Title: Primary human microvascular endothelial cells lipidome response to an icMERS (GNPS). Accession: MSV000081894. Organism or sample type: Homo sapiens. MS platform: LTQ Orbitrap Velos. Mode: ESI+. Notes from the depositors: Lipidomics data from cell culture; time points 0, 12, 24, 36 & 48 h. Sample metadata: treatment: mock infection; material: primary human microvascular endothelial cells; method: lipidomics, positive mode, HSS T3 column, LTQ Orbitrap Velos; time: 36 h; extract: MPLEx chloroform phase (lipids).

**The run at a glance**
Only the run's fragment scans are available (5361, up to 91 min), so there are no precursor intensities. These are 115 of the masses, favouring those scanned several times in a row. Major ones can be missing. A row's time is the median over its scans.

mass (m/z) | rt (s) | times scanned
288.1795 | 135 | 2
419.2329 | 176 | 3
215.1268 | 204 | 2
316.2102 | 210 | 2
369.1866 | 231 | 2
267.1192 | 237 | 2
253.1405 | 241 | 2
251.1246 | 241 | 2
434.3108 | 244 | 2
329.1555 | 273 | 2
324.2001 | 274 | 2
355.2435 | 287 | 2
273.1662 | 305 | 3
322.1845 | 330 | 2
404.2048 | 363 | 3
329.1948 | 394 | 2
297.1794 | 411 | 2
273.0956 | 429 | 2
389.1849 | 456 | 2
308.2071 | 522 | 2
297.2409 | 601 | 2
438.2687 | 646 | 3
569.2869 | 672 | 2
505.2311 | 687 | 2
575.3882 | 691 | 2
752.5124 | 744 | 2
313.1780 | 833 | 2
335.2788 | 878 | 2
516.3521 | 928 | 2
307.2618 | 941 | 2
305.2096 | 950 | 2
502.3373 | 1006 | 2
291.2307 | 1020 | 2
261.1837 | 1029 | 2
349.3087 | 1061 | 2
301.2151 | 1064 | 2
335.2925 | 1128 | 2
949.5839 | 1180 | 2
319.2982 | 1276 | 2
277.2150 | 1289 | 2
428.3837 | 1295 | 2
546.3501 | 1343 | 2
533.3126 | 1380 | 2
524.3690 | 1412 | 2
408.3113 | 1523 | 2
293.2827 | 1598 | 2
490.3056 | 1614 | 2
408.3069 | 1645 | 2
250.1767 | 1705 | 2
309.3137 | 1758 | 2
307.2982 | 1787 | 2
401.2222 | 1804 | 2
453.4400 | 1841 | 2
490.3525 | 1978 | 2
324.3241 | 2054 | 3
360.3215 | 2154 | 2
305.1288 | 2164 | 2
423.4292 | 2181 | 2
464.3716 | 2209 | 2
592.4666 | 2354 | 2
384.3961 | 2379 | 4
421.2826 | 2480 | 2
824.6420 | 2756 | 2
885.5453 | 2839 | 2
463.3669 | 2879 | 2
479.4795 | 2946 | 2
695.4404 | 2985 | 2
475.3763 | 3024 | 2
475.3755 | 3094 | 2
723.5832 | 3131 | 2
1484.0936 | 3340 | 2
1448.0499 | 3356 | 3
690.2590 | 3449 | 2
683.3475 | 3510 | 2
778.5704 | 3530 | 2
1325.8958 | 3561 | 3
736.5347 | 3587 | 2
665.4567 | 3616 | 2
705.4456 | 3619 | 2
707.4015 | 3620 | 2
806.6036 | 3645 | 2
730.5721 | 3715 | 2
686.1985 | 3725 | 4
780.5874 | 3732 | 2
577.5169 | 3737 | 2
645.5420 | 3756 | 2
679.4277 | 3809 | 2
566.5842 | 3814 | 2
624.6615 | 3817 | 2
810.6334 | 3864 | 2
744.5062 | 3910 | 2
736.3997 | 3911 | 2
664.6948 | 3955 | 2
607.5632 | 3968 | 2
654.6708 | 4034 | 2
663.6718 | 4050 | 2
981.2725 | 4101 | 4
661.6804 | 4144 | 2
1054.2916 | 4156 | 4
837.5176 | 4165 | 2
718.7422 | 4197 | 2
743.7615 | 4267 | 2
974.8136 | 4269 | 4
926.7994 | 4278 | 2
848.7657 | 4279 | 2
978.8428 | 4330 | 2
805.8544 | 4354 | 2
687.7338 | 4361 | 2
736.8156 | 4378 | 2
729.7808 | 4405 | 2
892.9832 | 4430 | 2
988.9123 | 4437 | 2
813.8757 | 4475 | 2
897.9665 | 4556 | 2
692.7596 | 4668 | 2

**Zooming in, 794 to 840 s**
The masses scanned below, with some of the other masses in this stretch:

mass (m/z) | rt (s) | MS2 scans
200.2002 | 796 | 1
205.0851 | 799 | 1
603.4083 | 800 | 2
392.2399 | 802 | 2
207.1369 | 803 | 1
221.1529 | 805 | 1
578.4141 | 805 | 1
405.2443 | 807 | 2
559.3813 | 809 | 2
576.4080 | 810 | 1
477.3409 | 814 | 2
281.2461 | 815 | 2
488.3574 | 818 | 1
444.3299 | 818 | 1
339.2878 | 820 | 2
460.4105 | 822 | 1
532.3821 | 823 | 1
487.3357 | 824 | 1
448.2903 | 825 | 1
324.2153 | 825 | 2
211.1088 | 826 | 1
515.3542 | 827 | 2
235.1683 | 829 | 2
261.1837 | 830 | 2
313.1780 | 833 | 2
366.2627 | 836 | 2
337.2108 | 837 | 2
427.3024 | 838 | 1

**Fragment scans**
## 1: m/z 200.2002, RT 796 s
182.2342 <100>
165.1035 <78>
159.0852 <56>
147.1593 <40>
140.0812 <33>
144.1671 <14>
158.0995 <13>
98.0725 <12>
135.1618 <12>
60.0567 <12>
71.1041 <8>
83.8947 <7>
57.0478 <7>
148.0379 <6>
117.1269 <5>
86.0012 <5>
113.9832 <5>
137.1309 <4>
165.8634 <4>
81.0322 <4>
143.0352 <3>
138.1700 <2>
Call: Ion formula probably C12H26NO+. Some main peaks are unassigned, so the spectrum may be mixed.

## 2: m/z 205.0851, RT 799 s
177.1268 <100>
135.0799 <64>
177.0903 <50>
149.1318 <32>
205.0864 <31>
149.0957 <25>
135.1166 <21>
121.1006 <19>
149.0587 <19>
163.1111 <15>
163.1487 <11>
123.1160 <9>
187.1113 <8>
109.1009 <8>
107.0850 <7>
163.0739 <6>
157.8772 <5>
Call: Peaks explained: 177.0903 C11H13O2+, 149.0957 C10H13O+, 149.0587 C9H9O2+, 135.0799 C9H11O+, 121.1006 C9H13+, 107.0850 C8H11+. Ion formula probably C12H13O3+.

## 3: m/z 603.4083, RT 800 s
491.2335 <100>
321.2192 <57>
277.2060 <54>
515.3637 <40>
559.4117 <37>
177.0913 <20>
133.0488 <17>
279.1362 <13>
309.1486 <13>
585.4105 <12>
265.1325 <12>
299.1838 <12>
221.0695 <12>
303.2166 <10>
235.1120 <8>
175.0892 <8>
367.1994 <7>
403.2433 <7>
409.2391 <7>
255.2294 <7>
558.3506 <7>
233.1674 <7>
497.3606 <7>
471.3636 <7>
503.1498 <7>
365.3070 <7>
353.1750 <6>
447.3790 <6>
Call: Ion formula probably C32H59O10+. This scan alone may not settle the call. Some main peaks are unassigned, so the spectrum may be mixed.

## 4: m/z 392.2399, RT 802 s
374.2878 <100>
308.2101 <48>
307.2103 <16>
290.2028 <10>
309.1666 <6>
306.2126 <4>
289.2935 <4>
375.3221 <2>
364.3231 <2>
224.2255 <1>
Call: Ion formula probably C22H34NO5+. This scan alone may not settle the call. Some main peaks are unassigned, so the spectrum may be mixed.

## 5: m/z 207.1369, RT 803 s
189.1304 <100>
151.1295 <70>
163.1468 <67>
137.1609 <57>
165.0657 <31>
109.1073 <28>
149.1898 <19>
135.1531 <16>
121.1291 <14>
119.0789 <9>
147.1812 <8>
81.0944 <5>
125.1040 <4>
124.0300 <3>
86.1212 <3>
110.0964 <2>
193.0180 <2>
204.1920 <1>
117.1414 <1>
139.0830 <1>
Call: Ion formula probably C13H19O2+. Some main peaks are unassigned, so the spectrum may be mixed.

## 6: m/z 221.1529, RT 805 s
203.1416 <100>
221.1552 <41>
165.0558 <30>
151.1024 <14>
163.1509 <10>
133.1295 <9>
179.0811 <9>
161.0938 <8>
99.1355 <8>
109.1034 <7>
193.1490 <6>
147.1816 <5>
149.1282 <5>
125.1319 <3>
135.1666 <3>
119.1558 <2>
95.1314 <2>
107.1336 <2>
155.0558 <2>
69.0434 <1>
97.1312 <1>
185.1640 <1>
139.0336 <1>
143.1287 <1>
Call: The ion is C14H21O2+. Confidence 0.95.
Candidates for C14H20O2 [M+H]+, with the chance of each:
CC(C)C1CCC23OC(C=CC2=O)CC13C, p=11%
13-Nor-6-eremophilene-8,11-dione, CC(=O)C1=CC2(C)C(C)CCCC2CC1=O, p=6%
O=C1C2CC3CCCCC3(O2)C12CCCC2, p=6%
something else, p=77%

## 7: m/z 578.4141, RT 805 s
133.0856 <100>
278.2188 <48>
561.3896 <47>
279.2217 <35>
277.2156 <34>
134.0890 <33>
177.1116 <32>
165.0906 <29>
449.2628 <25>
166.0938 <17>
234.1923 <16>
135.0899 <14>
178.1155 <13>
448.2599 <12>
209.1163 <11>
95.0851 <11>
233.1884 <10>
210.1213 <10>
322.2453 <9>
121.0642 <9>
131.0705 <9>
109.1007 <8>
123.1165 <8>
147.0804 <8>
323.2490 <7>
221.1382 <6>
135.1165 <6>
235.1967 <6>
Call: Ion formula probably C30H58NO9+. The selected precursor is its M+2 isotope peak.

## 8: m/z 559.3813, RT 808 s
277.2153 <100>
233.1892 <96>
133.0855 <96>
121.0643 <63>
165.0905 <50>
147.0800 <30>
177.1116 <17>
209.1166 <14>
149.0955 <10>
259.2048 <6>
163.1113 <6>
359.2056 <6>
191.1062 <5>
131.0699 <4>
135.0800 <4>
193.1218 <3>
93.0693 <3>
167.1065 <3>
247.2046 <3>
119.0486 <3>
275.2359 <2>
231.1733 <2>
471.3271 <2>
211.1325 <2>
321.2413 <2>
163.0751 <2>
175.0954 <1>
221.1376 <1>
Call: Peaks explained: 277.2153 C18H29O2+, 233.1892 C16H25O+. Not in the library, but it fragments like Nonoxynol-9 (CCCCCCCCCc1ccc(OCCOCCOCCOCCOCCOCCOCCOCCOCCO)cc1) offset by -58.0419 = -C3H6O. Formula C30H54O9, [M+H]+. The scaffold is a hypothesis.

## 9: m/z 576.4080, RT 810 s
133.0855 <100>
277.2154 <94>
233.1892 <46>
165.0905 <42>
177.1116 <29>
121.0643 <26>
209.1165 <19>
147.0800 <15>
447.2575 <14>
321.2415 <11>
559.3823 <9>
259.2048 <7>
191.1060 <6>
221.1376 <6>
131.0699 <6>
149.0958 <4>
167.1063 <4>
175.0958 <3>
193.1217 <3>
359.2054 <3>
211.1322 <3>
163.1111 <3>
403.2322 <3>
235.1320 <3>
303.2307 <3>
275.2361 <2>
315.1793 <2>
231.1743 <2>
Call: Fragments: 277.2154 C18H29O2+, 233.1892 C16H25O+, 165.0905 C10H13O2+, 133.0855 C6H13O3+. Tentatively Anapoe-X-114, CC(C)(C)CC(C)(C)c1ccc(OCCOCCOCCOCCOCCOCCOCCOCCO)cc1 (C30H54O9, [M+NH4]+). Confidence 0.61. Likely class: Benzene and substituted derivatives.
Candidates for C30H54O9 [M+NH4]+, with the chance of each:
Anapoe-X-114, CC(C)(C)CC(C)(C)c1ccc(OCCOCCOCCOCCOCCOCCOCCOCCO)cc1, p=61%
something else, p=39%

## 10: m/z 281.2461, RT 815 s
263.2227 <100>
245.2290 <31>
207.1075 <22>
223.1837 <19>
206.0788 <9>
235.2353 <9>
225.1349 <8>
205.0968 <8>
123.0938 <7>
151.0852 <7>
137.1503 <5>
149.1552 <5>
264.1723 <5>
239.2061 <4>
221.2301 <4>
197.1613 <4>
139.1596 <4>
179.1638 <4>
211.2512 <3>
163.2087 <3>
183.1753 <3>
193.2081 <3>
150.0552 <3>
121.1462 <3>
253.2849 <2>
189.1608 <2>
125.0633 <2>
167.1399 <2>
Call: The ion is C18H33O2+. This scan alone may not settle the call. Some main peaks are unassigned, so the spectrum may be mixed.

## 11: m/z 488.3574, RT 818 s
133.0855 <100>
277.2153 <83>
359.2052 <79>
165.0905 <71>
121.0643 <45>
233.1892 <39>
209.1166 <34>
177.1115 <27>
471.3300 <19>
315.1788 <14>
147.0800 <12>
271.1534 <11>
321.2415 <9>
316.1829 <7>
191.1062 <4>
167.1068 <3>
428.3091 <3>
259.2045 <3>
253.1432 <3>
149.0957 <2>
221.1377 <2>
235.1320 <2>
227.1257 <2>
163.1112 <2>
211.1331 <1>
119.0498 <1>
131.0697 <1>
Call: Fragment formulas: 359.2052 C18H31O7+, 165.0905 C10H13O2+, 121.0643 C8H9O+. Likely CC(C)(C)CC(C)(C)c1ccc(OCCOCCOCCOCCOCCOCCO)cc1 (C26H46O7, [M+NH4]+). Confidence 0.73. Likely class: Benzene and substituted derivatives.
Candidates for C26H46O7 [M+NH4]+, with the chance of each:
CC(C)(C)CC(C)(C)c1ccc(OCCOCCOCCOCCOCCOCCO)cc1, p=73%
something else, p=27%

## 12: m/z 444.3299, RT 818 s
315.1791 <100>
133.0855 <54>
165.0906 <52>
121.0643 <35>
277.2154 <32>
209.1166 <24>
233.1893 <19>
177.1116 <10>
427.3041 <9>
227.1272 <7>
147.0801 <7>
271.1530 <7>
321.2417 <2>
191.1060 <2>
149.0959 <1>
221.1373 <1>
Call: Assigned product ions: 315.1791 C16H27O6+, 165.0906 C10H13O2+, 121.0643 C8H9O+. Likely CC(C)(C)CC(C)(C)c1ccc(OCCOCCOCCOCCOCCO)cc1 (C24H42O6, [M+NH4]+). Confidence 0.71. Likely class: Benzene and substituted derivatives.
Candidates for C24H42O6 [M+NH4]+, with the chance of each:
CC(C)(C)CC(C)(C)c1ccc(OCCOCCOCCOCCOCCO)cc1, p=71%
CCCCCC(C)(C)c1ccc(OCCOCCOCCOCCOCCO)cc1, p=4%
something else, p=25%

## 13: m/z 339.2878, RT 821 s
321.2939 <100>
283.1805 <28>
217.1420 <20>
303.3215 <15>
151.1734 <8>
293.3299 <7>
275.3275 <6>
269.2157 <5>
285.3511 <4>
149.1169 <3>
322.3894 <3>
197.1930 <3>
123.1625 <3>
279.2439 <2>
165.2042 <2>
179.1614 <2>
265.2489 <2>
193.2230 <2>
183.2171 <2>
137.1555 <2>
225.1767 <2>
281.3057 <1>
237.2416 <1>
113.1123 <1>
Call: The ion is C21H39O3+. This scan alone may not settle the call. Some main peaks are unassigned, so the spectrum may be mixed.

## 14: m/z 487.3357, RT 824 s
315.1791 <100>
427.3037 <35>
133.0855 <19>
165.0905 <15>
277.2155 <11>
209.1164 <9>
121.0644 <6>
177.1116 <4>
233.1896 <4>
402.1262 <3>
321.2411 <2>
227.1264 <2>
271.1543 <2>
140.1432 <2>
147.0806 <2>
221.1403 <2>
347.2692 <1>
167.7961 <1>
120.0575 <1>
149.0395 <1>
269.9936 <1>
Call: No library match. Ranked ion formulas (unconfirmed): C25H47N2O7+, score 0.39. Small ions: 133.0855 C6H13O3+, 121.0644 C8H9O+.

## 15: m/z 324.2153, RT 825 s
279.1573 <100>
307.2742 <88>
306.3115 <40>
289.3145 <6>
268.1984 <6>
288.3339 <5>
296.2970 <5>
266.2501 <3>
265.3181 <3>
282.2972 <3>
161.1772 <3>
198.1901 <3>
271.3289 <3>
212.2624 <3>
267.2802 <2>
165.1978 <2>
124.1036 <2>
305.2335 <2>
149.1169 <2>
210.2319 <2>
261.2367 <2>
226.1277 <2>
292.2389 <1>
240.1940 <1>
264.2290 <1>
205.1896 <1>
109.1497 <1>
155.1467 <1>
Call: Ion formula probably C18H30NO4+.

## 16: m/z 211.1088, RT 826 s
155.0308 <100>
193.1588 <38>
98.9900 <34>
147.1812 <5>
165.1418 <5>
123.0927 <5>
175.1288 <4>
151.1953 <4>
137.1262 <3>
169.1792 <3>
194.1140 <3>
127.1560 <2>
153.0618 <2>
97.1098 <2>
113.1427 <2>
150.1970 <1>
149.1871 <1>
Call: Ion formula probably C8H20O4P+. This scan alone may not settle the call. Some main peaks are unassigned, so the spectrum may be mixed.

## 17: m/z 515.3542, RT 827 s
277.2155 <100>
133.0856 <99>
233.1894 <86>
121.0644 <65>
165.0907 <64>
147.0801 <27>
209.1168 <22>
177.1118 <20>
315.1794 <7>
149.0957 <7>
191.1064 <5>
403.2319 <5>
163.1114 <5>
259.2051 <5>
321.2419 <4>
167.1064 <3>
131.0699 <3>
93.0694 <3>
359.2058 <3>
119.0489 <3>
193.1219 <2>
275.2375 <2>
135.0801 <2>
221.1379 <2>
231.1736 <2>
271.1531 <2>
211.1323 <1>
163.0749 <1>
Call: Fragment formulas: 277.2155 C18H29O2+, 233.1894 C16H25O+, 165.0907 C10H13O2+, 121.0644 C8H9O+. Tentatively CC(C)(C)CC(C)(C)c1ccc(OCCOCCOCCOCCOCCOCCOCCO)cc1 (C28H50O8, [M+H]+). Confidence 0.67. Likely class: Benzene and substituted derivatives.
Candidates for C28H50O8 [M+H]+, with the chance of each:
CC(C)(C)CC(C)(C)c1ccc(OCCOCCOCCOCCOCCOCCOCCO)cc1, p=67%
CCCCCCCCc1ccc(OCCOCCOCCOCCOCCOCCOCCO)cc1, p=3%
something else, p=30%

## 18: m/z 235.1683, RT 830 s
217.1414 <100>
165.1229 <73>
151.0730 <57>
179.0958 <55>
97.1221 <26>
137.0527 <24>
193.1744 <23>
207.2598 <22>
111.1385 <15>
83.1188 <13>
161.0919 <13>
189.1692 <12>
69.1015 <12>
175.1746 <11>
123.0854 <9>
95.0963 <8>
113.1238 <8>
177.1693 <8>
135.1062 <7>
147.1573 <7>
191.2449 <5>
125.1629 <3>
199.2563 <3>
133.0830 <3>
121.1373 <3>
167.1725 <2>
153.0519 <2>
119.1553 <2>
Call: The ion is C15H23O2+. This scan alone may not settle the call. Some main peaks are unassigned, so the spectrum may be mixed.

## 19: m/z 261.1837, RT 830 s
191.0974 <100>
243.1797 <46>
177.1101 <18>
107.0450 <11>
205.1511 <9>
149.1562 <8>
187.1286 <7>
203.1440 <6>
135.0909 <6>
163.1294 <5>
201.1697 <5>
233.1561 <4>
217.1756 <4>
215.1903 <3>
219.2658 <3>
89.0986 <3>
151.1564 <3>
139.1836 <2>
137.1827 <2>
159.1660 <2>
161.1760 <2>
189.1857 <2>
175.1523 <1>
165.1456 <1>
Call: The ion is C17H25O2+. This scan alone may not settle the call. Some main peaks are unassigned, so the spectrum may be mixed.

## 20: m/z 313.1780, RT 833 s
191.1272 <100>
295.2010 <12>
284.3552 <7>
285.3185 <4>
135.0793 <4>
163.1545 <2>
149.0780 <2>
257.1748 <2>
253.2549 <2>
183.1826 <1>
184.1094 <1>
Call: The ion is C20H25O3+. This scan alone may not settle the call. Some main peaks are unassigned, so the spectrum may be mixed.

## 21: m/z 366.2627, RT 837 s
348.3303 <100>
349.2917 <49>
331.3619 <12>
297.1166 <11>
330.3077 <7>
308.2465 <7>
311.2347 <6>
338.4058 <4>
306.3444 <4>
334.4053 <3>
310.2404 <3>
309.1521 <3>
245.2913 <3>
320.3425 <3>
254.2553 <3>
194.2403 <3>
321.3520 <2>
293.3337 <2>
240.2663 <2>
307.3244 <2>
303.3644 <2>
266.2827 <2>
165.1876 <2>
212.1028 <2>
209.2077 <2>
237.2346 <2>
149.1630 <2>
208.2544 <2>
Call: Ion formula probably C21H36NO4+. This scan alone may not settle the call. Some main peaks are unassigned, so the spectrum may be mixed.

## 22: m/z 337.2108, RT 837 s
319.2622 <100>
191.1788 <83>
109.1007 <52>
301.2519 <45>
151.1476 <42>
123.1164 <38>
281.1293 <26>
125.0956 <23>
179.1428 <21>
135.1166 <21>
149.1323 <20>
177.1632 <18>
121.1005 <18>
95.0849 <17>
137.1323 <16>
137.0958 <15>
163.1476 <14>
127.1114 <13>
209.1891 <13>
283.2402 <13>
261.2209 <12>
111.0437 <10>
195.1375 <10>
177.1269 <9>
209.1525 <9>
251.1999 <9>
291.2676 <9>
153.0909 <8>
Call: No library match. Formula: undetermined. Small ions: 151.1476 C11H19+, 135.1166 C10H15+, 125.0956 C8H13O+, 123.1164 C9H15+, 109.1007 C8H13+.

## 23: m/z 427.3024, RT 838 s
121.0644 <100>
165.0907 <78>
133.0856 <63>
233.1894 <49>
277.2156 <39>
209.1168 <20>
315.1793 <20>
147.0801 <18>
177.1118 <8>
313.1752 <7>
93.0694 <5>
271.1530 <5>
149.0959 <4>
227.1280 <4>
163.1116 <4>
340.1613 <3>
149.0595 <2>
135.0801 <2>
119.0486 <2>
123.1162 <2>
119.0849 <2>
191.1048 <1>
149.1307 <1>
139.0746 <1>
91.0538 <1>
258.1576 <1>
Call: Peaks explained: 165.0907 C10H13O2+, 121.0644 C8H9O+. Tentatively CC(C)(C)CC(C)(C)c1ccc(OCCOCCOCCOCCOCCO)cc1 (C24H42O6, [M+H]+). Confidence 0.69. Likely class: Benzene and substituted derivatives.
Candidates for C24H42O6 [M+H]+, with the chance of each:
CC(C)(C)CC(C)(C)c1ccc(OCCOCCOCCOCCOCCO)cc1, p=69%
CCCCCC(C)(C)c1ccc(OCCOCCOCCOCCOCCO)cc1, p=4%
something else, p=27%

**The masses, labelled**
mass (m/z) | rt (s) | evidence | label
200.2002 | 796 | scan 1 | tentatively C12H26NO+ (the spectrum may be mixed)
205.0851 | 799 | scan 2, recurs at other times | tentatively C12H13O3+ (perhaps background, or a peak's tail)
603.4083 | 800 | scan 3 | tentatively C32H59O10+ (the spectrum may be mixed)
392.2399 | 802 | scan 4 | tentatively C22H34NO5+ (the spectrum may be mixed)
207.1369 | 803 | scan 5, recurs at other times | tentatively C13H19O2+ (the spectrum may be mixed) (perhaps background, or a peak's tail)
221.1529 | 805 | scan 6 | C14H21O2+
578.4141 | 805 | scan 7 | perhaps an isotope peak of C30H58NO9+
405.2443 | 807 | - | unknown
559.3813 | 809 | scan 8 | probably C30H54O9 [M+H]+
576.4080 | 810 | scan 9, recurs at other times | tentatively Anapoe-X-114, C30H54O9 [M+NH4]+, usually a lab contaminant (perhaps background, or a peak's tail)
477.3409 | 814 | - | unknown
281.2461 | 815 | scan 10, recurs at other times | probably C18H33O2+ (the spectrum may be mixed) (perhaps background, or a peak's tail)
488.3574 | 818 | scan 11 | likely CC(C)(C)CC(C)(C)c1ccc(OCCOCCOCCOCCOCCOCCO)cc1, C26H46O7 [M+NH4]+, usually a lab contaminant
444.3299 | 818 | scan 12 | likely CC(C)(C)CC(C)(C)c1ccc(OCCOCCOCCOCCOCCO)cc1, C24H42O6 [M+NH4]+, usually a lab contaminant
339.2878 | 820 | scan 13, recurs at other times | probably C21H39O3+ (the spectrum may be mixed) (perhaps background, or a peak's tail)
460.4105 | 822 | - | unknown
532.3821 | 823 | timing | probably [M+NH4]+ of the molecule that gives 515.3542 (C28H50O8), usually a lab contaminant
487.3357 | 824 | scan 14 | unknown
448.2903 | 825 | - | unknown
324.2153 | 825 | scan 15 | tentatively C18H30NO4+
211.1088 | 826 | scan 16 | tentatively C8H20O4P+ (the spectrum may be mixed)
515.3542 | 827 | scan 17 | tentatively CC(C)(C)CC(C)(C)c1ccc(OCCOCCOCCOCCOCCOCCOCCO)cc1, C28H50O8 [M+H]+, usually a lab contaminant
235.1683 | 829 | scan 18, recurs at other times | probably C15H23O2+ (the spectrum may be mixed) (perhaps background, or a peak's tail)
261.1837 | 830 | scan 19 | probably C17H25O2+ (the spectrum may be mixed)
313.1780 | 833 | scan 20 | probably C20H25O3+ (the spectrum may be mixed)
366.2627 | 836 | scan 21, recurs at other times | tentatively C21H36NO4+ (the spectrum may be mixed) (perhaps background, or a peak's tail)
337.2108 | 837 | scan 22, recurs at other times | unknown (perhaps background, or a peak's tail)
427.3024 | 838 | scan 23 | tentatively CC(C)(C)CC(C)(C)c1ccc(OCCOCCOCCOCCOCCO)cc1, C24H42O6 [M+H]+, usually a lab contaminant

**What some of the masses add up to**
- At 827 s, 2 masses probably come from one molecule, tentatively CC(C)(C)CC(C)(C)c1ccc(OCCOCCOCCOCCOCCOCCOCCO)cc1 (C28H50O8), usually a lab contaminant: 515.3542 [M+H]+ and 532.3821 [M+NH4]+.